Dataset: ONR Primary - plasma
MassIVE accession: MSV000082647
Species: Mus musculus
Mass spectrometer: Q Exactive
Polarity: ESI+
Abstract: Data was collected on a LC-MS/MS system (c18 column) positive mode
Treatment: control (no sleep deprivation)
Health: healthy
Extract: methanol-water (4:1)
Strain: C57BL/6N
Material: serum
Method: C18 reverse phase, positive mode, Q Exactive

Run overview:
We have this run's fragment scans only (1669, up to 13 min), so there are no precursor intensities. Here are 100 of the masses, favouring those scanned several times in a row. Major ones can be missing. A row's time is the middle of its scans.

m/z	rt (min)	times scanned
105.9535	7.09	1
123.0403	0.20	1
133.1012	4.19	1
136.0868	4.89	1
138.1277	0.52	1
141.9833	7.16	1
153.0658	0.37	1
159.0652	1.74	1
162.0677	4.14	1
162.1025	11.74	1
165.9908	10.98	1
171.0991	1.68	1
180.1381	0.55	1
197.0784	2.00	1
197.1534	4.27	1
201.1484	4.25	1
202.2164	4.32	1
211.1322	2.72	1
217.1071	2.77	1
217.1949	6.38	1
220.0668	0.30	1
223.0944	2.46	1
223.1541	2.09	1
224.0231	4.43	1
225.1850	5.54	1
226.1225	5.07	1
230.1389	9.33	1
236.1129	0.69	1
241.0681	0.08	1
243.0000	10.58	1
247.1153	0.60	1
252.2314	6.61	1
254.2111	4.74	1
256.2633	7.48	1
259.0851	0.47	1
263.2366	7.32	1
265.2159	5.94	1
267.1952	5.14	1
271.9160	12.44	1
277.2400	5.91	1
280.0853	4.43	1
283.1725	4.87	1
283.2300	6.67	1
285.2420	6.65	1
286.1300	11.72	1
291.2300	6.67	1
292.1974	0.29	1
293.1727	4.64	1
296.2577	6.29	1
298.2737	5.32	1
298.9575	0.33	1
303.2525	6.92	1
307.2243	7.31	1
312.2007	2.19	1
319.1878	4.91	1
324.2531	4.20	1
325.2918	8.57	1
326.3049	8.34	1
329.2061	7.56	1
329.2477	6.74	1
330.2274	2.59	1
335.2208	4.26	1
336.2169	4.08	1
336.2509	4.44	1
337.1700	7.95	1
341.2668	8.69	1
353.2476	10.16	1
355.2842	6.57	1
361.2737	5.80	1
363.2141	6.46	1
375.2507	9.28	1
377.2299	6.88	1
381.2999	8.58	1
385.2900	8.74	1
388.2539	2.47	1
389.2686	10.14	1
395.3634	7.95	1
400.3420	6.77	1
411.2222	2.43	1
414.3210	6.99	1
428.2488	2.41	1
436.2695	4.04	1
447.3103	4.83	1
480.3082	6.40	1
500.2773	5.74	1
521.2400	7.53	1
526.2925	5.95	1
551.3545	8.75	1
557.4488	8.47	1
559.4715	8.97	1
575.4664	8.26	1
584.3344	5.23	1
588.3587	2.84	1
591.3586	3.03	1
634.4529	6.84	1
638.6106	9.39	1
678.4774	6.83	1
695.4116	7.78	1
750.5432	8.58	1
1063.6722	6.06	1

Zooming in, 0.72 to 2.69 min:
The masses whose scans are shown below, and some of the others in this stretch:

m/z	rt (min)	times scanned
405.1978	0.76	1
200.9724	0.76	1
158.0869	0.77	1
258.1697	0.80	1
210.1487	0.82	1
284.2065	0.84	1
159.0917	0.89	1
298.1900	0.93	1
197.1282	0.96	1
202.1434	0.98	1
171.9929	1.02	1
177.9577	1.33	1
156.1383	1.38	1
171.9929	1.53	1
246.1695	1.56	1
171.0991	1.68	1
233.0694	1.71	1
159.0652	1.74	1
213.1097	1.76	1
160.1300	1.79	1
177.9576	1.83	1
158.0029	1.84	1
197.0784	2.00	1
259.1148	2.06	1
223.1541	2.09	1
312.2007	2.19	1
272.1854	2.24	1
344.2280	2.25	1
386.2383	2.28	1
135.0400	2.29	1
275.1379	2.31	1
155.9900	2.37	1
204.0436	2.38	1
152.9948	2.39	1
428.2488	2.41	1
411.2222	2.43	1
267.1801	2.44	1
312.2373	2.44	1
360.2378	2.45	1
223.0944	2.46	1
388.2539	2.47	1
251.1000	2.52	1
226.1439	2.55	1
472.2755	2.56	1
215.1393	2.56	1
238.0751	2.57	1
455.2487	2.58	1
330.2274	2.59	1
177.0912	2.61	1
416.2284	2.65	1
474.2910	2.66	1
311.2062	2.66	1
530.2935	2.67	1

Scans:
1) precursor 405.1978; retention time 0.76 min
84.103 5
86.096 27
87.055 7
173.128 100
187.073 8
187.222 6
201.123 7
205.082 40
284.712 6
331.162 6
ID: Likely formula C16H28N4O8 ([M+H]+, ion C16H29N4O8+). Likely class: Polypeptides.
Ranked candidates for C16H28N4O8 [M+H]+: CC(C)CC(NC(=O)C(N)CO)C(=O)NC(CC(=O)O)C(=O)NC(C)C(=O)O (in silico) 0.17; none of these 0.83
Peaks: 331.162 C13H23N4O6+ (C3H6O2 lost); 205.082 C7H13N2O5+; 201.123 C9H17N2O3+; 173.128 C8H17N2O2+; 87.055 C3H7N2O+; 86.096 C5H12N+

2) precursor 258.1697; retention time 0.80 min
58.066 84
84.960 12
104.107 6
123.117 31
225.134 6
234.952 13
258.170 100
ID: Likely formula C13H23NO4 ([M+H]+, ion C13H24NO4+).
Ranked candidates for C13H23NO4 [M+H]+: 4-oxo-4-(2,2,6,6-tetramethylpiperidin-4-yl)oxybutanoic acid, CC1(C)CC(OC(=O)CCC(=O)O)CC(C)(C)N1 0.39; COC(=O)CC(=O)OC1CC(C)(C)NC(C)(C)C1 0.07; none of these 0.54
Peaks: 258.170 C13H24NO4+ precursor; 123.117 C9H15+ (C4H9NO4 lost); 104.107 C5H14NO+ (C8H10O3 lost); 58.066 C3H8N+

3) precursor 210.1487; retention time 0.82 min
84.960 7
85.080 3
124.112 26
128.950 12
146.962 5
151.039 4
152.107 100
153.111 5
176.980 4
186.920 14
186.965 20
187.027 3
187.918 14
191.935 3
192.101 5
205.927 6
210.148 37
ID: The ion is C12H20NO2+.
Peaks: 210.148 C12H20NO2+ precursor; 152.107 C9H14NO+ (C3H6O lost); 124.112 C8H14N+ (C4H6O2 lost)

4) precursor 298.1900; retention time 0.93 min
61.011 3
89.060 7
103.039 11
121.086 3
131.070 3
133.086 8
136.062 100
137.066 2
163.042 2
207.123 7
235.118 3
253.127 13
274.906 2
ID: Small ions: 133.086 C6H13O3+, 89.060 C4H9O2+.

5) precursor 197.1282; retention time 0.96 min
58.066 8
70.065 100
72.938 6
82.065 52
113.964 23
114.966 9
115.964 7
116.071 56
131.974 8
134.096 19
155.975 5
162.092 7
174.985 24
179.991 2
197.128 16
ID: Likely formula C10H16N2O2 ([M+H]+, ion C10H17N2O2+). Likely class: Carboxylic acids and derivatives.
Peaks: 197.128 C10H17N2O2+ precursor; 162.092 C10H12NO+ (H2O + NH3 lost); 134.096 C9H12N+ (CH5NO2 lost); 116.071 C5H10NO2+ (C5H7N lost); 82.065 C5H8N+ (C5H9NO2 lost); 70.065 C4H8N+ (C6H9NO2 lost); 58.066 C3H8N+ (C7H9NO2 lost)

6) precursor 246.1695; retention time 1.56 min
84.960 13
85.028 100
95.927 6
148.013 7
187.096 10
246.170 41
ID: The ion is C12H24NO4+.
Peaks: 246.170 C12H24NO4+ precursor; 187.096 C9H15O4+ (C3H9N lost); 85.028 C4H5O2+ (C8H19NO2 lost)

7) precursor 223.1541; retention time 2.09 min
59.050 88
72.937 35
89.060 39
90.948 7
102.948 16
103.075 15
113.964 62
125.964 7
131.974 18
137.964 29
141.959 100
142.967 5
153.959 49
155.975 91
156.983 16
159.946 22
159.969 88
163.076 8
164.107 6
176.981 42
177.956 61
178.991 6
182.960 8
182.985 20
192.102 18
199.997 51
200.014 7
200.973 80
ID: Likely formula C10H22O5 ([M+H]+, ion C10H23O5+). Much of the strong signal is not assigned to this ion.

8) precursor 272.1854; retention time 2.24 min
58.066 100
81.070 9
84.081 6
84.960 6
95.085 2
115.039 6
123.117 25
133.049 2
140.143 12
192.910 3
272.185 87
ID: Likely formula C14H25NO4 ([M+H]+, ion C14H26NO4+). Likely class: Fatty Acyls.
Ranked candidates for C14H25NO4 [M+H]+: COC(=O)CCC(=O)OC1CC(C)(C)NC(C)(C)C1 0.25; CC1(C)CC(OC(=O)CCCC(=O)O)CC(C)(C)N1 0.23; CC(CC(=O)OC1CC(C)(C)NC(C)(C)C1)C(=O)O 0.04; none of these 0.48
Peaks: 272.185 C14H26NO4+ precursor; 140.143 C9H18N+ (C5H8O4 lost); 123.117 C9H15+ (C5H11NO4 lost); 115.039 C5H7O3+ (C9H19NO lost); 84.081 C5H10N+ (C9H16O4 lost); 81.070 C6H9+ (C8H17NO4 lost); 58.066 C3H8N+

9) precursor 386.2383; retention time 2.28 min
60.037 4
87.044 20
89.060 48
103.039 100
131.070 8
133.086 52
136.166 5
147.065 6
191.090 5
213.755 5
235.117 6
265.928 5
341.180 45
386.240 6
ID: Likely formula C16H32O9 ([M+NH4]+, ion C16H36NO9+).
Ranked candidates for C16H32O9 [M+NH4]+: CCOC(=O)COCCOCCOCCOCCOCCOCCO 0.14; none of these 0.86
Peaks: 386.240 C16H36NO9+ precursor; 341.180 C14H29O9+ (C2H7N lost); 147.065 C6H11O4+; 133.086 C6H13O3+; 131.070 C6H11O3+; 103.039 C4H7O3+; 89.060 C4H9O2+; 87.044 C4H7O2+

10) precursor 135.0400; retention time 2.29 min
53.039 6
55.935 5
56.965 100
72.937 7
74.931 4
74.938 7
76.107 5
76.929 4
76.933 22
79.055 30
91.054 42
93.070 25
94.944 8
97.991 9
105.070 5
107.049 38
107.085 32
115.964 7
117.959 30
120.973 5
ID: Small ions: 79.055 C6H7+.

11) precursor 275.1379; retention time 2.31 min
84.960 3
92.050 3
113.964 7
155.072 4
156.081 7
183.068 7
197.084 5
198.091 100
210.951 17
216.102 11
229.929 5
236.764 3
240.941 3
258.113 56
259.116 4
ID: Candidate ion formulas, none certain: C15H19N2O3+, score 0.88. If right, neutral C15H18N2O3, [M+H]+. If C15H19N2O3+: fragments: 258.113 C15H16NO3+, 216.102 C13H14NO2+, 198.091 C13H12NO+, 156.081 C11H10N+.

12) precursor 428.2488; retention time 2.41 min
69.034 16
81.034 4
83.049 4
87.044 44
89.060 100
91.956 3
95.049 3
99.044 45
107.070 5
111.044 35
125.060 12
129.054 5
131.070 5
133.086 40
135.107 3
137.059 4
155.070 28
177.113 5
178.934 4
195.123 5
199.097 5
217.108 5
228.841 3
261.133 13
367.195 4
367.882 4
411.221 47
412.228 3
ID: Likely formula C18H34O10 ([M+NH4]+, ion C18H38NO10+).
Peaks: 411.221 C18H35O10+ (NH3 lost); 367.195 C16H31O9+ (C2H7NO lost); 217.108 C10H17O5+; 199.097 C10H15O4+; 195.123 C8H19O5+; 177.113 C8H17O4+; 155.070 C8H11O3+; 137.059 C8H9O2+; 133.086 C6H13O3+; 131.070 C6H11O3+; 125.060 C7H9O2+; 111.044 C6H7O2+; 107.070 C4H11O3+; 99.044 C5H7O2+; 89.060 C4H9O2+; 87.044 C4H7O2+; 83.049 C5H7O+; 81.034 C5H5O+; 69.034 C4H5O+

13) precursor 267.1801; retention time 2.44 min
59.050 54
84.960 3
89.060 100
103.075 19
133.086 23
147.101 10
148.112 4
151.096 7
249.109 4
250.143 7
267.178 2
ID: Likely formula C12H26O6 ([M+H]+, ion C12H27O6+). Likely class: Organooxygen compounds.
Ranked candidates for C12H26O6 [M+H]+: CC(O)COCCOCCOCCOCC(C)O 0.08; CC(CO)OCCOCCOCCOC(C)CO 0.05; OCCCOCCOCCOCCOCCCO 0.05; CC(CO)OCC(C)OCCOCCOCCO (in silico) 0.04; CC(O)COC(C)COCCOCCOCCO (in silico) 0.03; none of these 0.75
Peaks: 267.178 C12H27O6+ precursor; 151.096 C6H15O4+ (C6H12O2 lost); 147.101 C7H15O3+ (C5H12O3 lost); 133.086 C6H13O3+ (C6H14O3 lost); 103.075 C5H11O2+ (C7H16O4 lost); 89.060 C4H9O2+ (C8H18O4 lost); 59.050 C3H7O+

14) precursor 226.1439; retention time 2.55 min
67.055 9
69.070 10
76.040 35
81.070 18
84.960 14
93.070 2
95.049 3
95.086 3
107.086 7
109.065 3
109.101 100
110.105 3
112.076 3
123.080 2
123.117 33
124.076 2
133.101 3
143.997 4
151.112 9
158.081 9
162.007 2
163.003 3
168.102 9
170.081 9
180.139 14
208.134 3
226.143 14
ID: The ion is C12H20NO3+. Likely class: Carboxylic acids and derivatives.
Peaks: 226.143 C12H20NO3+ precursor; 180.139 C11H18NO+ (CH2O2 lost); 170.081 C8H12NO3+ (C4H8 lost); 168.102 C9H14NO2+ (C3H6O lost); 158.081 C7H12NO3+ (C5H8 lost); 151.112 C10H15O+ (C2H5NO2 lost); 123.117 C9H15+ (C3H5NO3 lost); 109.101 C8H13+ (C4H7NO3 lost); 107.086 C8H11+ (C4H9NO3 lost); 81.070 C6H9+ (C6H11NO3 lost); 76.040 C2H6NO2+ (C10H14O lost); 69.070 C5H9+ (C7H11NO3 lost); 67.055 C5H7+ (C7H13NO3 lost)

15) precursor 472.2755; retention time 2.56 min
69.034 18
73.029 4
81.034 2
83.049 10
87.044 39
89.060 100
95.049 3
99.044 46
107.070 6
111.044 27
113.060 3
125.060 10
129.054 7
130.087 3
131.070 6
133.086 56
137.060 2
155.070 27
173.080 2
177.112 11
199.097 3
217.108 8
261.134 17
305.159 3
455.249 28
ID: Likely formula C20H38O11 ([M+NH4]+, ion C20H42NO11+).
Ranked candidates for C20H38O11 [M+NH4]+: OCCOCCOCCOCCOC1COC2C(OCCOCCOCCO)COC12 (in silico) 0.12; OCCOCCOCCOCCOC=COC=COCCOCCOCCOCCO (in silico) 0.03; none of these 0.85
Peaks: 455.249 C20H39O11+ (NH3 lost); 217.108 C10H17O5+; 177.112 C8H17O4+; 155.070 C8H11O3+; 133.086 C6H13O3+; 131.070 C6H11O3+; 129.054 C6H9O3+; 125.060 C7H9O2+; 111.044 C6H7O2+; 107.070 C4H11O3+; 99.044 C5H7O2+; 89.060 C4H9O2+; 87.044 C4H7O2+; 83.049 C5H7O+; 69.034 C4H5O+

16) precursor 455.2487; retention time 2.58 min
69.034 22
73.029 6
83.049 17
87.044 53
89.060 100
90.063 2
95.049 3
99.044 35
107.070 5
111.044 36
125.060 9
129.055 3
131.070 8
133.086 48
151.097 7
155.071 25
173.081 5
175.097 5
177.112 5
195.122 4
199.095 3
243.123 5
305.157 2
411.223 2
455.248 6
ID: Elutes with scan 15, and together they fit one molecule, C20H38O11, as [M+NH4]+ there and [M+H]+ here. The ion is then C20H39O11+.
Peaks: 455.248 C20H39O11+ precursor; 243.123 C12H19O5+; 195.122 C8H19O5+; 177.112 C8H17O4+; 175.097 C8H15O4+; 173.081 C8H13O4+; 155.071 C8H11O3+; 151.097 C6H15O4+; 133.086 C6H13O3+; 131.070 C6H11O3+; 125.060 C7H9O2+; 111.044 C6H7O2+; 107.070 C4H11O3+; 99.044 C5H7O2+; 89.060 C4H9O2+; 87.044 C4H7O2+; 83.049 C5H7O+; 73.029 C3H5O2+; 69.034 C4H5O+

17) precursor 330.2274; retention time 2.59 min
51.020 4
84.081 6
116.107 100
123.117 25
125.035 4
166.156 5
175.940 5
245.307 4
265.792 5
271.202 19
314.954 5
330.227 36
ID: Likely formula C17H31NO5 ([M+H]+, ion C17H32NO5+). Likely class: Fatty Acyls. A better scan would help confirm this.
Ranked candidates for C17H31NO5 [M+H]+: COCCN1C(C)(C)CC(OC(=O)CCCC(=O)O)CC1(C)C (in silico) 0.08; COCCN1C(C)(C)CC(OC(=O)CCC(=O)OC)CC1(C)C (in silico) 0.06; none of these 0.86
Peaks: 330.227 C17H32NO5+ precursor; 123.117 C9H15+; 116.107 C6H14NO+; 84.081 C5H10N+

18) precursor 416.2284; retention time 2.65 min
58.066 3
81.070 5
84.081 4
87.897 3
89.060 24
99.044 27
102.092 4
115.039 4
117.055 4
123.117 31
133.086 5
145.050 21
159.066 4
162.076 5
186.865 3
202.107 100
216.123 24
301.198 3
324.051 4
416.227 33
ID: Likely formula C20H33NO8 ([M+H]+, ion C20H34NO8+).
Peaks: 416.227 C20H34NO8+ precursor; 216.123 C10H18NO4+; 202.107 C9H16NO4+; 162.076 C6H12NO4+; 145.050 C6H9O4+; 133.086 C6H13O3+; 123.117 C9H15+; 117.055 C5H9O3+; 99.044 C5H7O2+; 89.060 C4H9O2+; 84.081 C5H10N+; 81.070 C6H9+

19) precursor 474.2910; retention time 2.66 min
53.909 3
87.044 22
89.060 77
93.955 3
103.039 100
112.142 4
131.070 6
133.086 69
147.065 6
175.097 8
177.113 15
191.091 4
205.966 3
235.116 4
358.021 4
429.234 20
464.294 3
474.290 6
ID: Likely formula C20H40O11 ([M+NH4]+, ion C20H44NO11+).
Ranked candidates for C20H40O11 [M+NH4]+: CCOC(=O)COCCOCCOCCOCCOCCOCCOCCOCCO (in silico) 0.19; none of these 0.81
Peaks: 474.290 C20H44NO11+ precursor; 429.234 C18H37O11+ (C2H7N lost); 191.091 C8H15O5+; 177.113 C8H17O4+; 175.097 C8H15O4+; 147.065 C6H11O4+; 133.086 C6H13O3+; 131.070 C6H11O3+; 103.039 C4H7O3+; 89.060 C4H9O2+; 87.044 C4H7O2+

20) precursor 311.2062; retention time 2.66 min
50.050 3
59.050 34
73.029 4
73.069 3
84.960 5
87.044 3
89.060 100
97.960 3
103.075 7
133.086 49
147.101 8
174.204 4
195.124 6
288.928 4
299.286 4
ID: Likely formula C14H30O7 ([M+H]+, ion C14H31O7+). Likely class: Organooxygen compounds.
Ranked candidates for C14H30O7 [M+H]+: CC(O)COC(C)COCCOCCOCCOCCO (in silico) 0.08; CC(CO)OCC(C)OCCOCCOCCOCCO (in silico) 0.07; CC(O)COCCOCCOCCOCCOCC(C)O (in silico) 0.03; none of these 0.82
Peaks: 195.124 C8H19O5+ (C6H12O2 lost); 147.101 C7H15O3+ (C7H16O4 lost); 133.086 C6H13O3+ (C8H18O4 lost); 103.075 C5H11O2+; 89.060 C4H9O2+; 59.050 C3H7O+

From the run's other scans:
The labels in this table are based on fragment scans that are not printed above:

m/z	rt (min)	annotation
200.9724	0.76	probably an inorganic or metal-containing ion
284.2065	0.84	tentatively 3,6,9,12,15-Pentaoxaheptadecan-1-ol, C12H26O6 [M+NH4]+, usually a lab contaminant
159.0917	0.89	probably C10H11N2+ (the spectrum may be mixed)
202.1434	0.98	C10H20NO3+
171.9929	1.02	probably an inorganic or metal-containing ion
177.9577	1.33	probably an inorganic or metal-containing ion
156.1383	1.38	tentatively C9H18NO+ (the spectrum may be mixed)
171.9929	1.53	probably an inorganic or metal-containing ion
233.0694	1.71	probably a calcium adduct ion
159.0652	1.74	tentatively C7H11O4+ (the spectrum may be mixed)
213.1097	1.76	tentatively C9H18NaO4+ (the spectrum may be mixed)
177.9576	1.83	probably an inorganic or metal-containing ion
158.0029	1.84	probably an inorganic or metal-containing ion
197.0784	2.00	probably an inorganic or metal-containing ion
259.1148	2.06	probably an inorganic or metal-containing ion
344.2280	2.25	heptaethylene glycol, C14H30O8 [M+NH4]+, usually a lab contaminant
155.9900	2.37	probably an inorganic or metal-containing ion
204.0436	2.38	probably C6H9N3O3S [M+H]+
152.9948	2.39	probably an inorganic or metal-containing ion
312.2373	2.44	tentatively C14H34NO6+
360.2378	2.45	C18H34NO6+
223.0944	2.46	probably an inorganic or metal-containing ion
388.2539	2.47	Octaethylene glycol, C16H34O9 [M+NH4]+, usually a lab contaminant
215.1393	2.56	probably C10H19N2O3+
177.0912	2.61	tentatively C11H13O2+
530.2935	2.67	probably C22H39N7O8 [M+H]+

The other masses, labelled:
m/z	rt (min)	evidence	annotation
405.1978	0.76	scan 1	probably C16H28N4O8 [M+H]+
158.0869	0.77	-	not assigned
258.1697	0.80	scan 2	probably C13H23NO4 [M+H]+
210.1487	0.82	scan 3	C12H20NO2+
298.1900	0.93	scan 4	not assigned
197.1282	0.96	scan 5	probably C10H16N2O2 [M+H]+
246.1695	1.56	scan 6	C12H24NO4+
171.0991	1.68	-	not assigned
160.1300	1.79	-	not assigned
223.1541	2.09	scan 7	probably C10H22O5 [M+H]+ (the spectrum may be mixed)
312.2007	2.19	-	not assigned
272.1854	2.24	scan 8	probably C14H25NO4 [M+H]+
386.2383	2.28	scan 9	probably C16H32O9 [M+NH4]+
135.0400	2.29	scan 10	not assigned
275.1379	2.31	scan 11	not assigned
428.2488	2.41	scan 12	probably C18H34O10 [M+NH4]+
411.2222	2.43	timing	probably [M+H]+ of the molecule that gives 428.2488 (C18H34O10)
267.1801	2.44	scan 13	probably C12H26O6 [M+H]+
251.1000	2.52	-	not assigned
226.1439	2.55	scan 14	C12H20NO3+
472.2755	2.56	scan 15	probably C20H38O11 [M+NH4]+
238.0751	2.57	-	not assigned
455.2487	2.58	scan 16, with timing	probably [M+H]+ of the molecule that gives 472.2755 (C20H38O11)
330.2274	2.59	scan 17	probably C17H31NO5 [M+H]+
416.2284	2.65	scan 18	probably C20H33NO8 [M+H]+
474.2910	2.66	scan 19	probably C20H40O11 [M+NH4]+
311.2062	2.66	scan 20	probably C14H30O7 [M+H]+

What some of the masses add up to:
- At 2.41 min, 2 masses probably come from one molecule, C18H34O10: 428.2488 [M+NH4]+ and 411.2222 [M+H]+.
- At 2.56 min, 2 masses probably come from one molecule, C20H38O11: 472.2755 [M+NH4]+ and 455.2487 [M+H]+.